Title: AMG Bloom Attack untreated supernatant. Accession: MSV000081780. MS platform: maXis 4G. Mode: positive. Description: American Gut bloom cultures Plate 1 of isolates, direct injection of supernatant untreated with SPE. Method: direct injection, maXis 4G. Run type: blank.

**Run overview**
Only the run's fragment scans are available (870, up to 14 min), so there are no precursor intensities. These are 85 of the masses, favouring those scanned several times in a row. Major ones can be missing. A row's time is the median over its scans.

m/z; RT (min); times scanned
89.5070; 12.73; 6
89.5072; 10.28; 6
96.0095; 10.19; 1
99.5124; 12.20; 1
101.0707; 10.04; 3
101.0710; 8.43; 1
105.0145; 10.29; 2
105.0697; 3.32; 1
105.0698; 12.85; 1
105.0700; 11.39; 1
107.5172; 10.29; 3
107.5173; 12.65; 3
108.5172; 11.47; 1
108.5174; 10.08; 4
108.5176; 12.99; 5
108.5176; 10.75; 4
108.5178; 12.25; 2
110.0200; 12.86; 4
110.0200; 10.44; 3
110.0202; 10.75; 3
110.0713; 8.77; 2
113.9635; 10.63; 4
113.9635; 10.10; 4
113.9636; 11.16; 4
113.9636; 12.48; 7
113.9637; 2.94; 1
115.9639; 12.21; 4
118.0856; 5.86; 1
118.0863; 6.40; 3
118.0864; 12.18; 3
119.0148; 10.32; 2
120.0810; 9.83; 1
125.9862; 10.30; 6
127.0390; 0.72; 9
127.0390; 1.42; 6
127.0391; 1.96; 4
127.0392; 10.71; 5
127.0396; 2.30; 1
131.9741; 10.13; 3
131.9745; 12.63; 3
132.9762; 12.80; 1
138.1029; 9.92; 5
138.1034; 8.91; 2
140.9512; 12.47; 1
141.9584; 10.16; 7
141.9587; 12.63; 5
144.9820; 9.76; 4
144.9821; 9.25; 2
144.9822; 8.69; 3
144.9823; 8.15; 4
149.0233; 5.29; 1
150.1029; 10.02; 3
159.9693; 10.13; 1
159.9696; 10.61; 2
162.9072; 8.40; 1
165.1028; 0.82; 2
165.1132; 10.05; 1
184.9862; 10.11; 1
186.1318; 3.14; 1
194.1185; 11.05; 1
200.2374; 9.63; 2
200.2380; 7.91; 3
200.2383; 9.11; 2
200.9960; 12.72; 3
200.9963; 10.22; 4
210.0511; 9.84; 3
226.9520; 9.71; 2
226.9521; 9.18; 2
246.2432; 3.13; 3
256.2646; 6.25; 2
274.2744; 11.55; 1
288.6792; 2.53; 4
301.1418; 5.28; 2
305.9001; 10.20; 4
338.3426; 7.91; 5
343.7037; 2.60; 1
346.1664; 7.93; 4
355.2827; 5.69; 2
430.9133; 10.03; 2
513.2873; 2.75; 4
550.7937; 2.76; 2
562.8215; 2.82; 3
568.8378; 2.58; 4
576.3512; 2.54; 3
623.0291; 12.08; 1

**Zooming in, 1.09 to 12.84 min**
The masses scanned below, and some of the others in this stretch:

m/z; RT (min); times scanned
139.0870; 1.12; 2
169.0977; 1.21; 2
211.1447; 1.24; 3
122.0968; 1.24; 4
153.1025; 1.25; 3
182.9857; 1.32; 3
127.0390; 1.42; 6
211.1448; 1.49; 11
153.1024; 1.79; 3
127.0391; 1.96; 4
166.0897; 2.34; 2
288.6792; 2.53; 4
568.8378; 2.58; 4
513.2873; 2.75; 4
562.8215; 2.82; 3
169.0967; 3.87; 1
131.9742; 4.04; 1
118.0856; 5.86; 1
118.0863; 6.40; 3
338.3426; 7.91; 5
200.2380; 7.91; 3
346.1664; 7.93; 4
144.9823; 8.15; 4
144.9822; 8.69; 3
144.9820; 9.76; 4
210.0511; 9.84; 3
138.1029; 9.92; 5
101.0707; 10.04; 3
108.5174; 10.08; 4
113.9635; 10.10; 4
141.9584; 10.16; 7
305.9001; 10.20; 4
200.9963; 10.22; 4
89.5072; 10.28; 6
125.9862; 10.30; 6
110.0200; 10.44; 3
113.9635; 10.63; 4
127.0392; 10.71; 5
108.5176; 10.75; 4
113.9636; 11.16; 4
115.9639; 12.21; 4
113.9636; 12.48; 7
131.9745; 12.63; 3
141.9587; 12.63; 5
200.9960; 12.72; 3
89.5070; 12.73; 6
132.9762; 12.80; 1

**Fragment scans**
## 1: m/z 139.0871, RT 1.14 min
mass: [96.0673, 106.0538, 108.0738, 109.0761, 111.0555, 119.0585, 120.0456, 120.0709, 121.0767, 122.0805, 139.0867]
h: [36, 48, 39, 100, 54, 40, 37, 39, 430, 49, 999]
Likely formula C7H10N2O ([M+H]+, ion C7H11N2O+).
Possible structures for C7H10N2O [M+H]+ (probability):
- 2-(3-methylpyrazin-2-yl)ethanol, Cc1nccnc1CCO 0.19
- 2-(6-methylpyrazin-2-yl)ethanol, Cc1cncc(CCO)n1 0.19
- 2-(5-methylpyrazin-2-yl)ethanol, Cc1cnc(CCO)cn1 0.05
- 3-(2-methyl-1H-imidazol-5-yl)prop-2-en-1-ol, Cc1ncc(C=CCO)[nH]1 0.03
- other 0.54
Peak formulas, by exact mass:
- m/z 109.0761 C6H9N2+ loss of CH2O
- m/z 111.0555 C5H7N2O+ loss of C2H4
- m/z 121.0767 C7H9N2+ loss of H2O
- m/z 139.0867 C7H11N2O+ precursor

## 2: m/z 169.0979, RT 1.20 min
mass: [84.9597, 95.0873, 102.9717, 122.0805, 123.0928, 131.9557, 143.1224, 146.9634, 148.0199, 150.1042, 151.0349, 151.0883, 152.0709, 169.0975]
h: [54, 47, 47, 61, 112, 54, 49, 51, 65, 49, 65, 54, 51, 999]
Likely formula C8H12N2O2 ([M+H]+, ion C8H13N2O2+).

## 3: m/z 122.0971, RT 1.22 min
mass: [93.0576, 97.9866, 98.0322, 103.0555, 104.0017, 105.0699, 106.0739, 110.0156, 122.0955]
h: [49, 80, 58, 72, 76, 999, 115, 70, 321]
Best ion formula, uncertain: C8H12N+. A better scan would help confirm this.
Peak formulas, by exact mass:
- m/z 105.0699 C8H9+ loss of NH3
- m/z 122.0955 C8H12N+ precursor

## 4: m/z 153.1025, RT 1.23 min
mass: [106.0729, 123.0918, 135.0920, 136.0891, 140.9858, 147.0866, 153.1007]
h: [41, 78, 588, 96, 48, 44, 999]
Precursor loses H2O to 135.0920, CH2O to 123.0918. Candidate ion formulas, none certain: C8H13N2O+ 0.87. If right, neutral C8H12N2O, [M+H]+. Under C8H13N2O+: assigned ions: 135.0920 C8H11N2+, 123.0918 C7H11N2+.

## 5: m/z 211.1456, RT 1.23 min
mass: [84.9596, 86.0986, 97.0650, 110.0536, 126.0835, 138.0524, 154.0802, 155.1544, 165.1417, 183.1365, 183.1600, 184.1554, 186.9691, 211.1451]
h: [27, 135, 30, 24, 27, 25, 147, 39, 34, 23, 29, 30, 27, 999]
Composition C11H19N2O2+; not identified further. A better scan would help confirm this.

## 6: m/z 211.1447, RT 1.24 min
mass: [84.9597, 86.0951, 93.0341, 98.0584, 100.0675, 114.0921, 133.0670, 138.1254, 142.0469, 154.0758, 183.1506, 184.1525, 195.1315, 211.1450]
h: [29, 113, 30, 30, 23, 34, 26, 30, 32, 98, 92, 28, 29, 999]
Composition C11H19N2O2+; not identified further. A better scan would help confirm this.

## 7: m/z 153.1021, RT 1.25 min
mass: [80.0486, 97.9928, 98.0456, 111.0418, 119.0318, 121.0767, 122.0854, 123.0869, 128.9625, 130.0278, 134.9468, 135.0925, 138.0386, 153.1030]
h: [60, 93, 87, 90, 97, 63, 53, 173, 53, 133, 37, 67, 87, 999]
Composition C8H13N2O+; not identified further. A better scan would help confirm this.

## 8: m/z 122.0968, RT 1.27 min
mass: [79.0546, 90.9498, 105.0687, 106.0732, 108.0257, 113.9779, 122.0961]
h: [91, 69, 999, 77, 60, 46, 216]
Composition C8H12N+; not identified further. A better scan would help confirm this.

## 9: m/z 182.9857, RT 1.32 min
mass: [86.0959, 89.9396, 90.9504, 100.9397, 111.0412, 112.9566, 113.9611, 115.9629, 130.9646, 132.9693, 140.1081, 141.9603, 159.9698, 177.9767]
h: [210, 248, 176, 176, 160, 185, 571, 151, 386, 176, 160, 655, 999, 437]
Unassigned.

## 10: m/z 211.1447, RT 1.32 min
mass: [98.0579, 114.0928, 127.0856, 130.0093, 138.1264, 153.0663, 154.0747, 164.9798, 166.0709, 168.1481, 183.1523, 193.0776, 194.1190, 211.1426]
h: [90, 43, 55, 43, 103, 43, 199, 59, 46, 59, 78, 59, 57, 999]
No annotation.

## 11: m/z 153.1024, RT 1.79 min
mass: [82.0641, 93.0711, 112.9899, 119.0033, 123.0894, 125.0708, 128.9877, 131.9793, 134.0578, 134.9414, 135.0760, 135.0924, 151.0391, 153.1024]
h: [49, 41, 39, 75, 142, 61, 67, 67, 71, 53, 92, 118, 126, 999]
Best ion formula, uncertain: C8H13N2O+. This spectrum alone may not be enough to confirm it.

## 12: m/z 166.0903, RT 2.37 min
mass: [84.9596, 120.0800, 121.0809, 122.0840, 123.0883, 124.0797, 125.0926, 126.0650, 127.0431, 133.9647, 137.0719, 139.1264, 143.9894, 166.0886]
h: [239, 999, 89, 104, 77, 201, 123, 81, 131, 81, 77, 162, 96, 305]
Precursor loses C2H2O to 124.0797.

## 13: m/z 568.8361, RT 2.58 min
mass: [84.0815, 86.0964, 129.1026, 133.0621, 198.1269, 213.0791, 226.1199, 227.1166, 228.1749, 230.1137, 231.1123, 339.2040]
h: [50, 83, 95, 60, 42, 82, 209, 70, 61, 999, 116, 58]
Low-mass fragments fit 129.1026 C6H13N2O+, 86.0964 C5H12N+.

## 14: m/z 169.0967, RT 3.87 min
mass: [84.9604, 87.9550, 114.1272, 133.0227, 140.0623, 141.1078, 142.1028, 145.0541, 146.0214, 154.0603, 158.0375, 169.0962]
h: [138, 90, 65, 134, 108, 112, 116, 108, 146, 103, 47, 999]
Best ion formula, uncertain: C8H13N2O2+. A better scan would help confirm this.

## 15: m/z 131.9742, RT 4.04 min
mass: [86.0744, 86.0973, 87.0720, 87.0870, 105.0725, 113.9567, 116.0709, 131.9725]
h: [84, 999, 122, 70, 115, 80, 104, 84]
Not annotated.

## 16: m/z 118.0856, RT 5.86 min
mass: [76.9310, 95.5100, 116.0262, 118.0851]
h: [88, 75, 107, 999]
Best ion formula, uncertain: C5H12NO2+.

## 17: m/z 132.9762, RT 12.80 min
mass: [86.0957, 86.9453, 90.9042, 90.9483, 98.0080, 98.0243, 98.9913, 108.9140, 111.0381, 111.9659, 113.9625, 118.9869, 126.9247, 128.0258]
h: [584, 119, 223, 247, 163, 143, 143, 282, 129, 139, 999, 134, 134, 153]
Not annotated.

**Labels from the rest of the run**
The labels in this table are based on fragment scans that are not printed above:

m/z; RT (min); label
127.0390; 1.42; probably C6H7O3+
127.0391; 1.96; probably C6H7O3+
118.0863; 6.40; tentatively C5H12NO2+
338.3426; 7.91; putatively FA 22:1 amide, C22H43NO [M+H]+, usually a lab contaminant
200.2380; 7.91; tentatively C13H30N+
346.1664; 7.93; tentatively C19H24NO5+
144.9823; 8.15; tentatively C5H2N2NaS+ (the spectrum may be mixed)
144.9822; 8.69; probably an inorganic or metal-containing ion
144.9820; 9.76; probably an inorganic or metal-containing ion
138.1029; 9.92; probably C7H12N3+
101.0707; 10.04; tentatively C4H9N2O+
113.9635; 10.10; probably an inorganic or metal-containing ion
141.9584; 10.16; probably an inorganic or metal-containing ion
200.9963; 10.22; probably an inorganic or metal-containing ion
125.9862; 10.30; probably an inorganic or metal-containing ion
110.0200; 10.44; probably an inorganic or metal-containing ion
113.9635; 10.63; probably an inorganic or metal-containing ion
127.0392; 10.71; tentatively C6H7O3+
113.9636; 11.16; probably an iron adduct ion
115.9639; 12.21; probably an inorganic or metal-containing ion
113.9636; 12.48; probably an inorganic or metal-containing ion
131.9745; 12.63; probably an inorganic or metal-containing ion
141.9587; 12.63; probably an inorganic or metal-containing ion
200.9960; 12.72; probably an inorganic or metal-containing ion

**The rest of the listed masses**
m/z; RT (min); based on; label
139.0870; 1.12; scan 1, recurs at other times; probably C7H10N2O [M+H]+ (perhaps background, or a peak's tail)
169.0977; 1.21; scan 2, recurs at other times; probably C8H12N2O2 [M+H]+ (perhaps background, or a peak's tail)
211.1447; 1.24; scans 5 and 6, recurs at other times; probably C11H19N2O2+ (perhaps background, or a peak's tail)
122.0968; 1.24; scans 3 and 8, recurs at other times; tentatively C8H12N+ (perhaps background, or a peak's tail)
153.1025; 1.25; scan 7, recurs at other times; probably C8H13N2O+ (perhaps background, or a peak's tail)
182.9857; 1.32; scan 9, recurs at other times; unknown (perhaps background, or a peak's tail)
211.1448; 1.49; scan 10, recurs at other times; unknown (perhaps background, or a peak's tail)
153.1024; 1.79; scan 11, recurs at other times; tentatively C8H13N2O+ (perhaps background, or a peak's tail)
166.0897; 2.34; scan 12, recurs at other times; unknown (perhaps background, or a peak's tail)
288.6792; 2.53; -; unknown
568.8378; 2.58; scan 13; unknown
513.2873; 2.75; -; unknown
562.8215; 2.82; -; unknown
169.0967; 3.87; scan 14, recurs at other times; tentatively C8H13N2O2+ (perhaps background, or a peak's tail)
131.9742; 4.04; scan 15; unknown
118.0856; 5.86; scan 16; tentatively C5H12NO2+
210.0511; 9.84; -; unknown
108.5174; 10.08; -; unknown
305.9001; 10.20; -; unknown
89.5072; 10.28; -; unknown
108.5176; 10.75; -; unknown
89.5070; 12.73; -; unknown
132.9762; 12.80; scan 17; unknown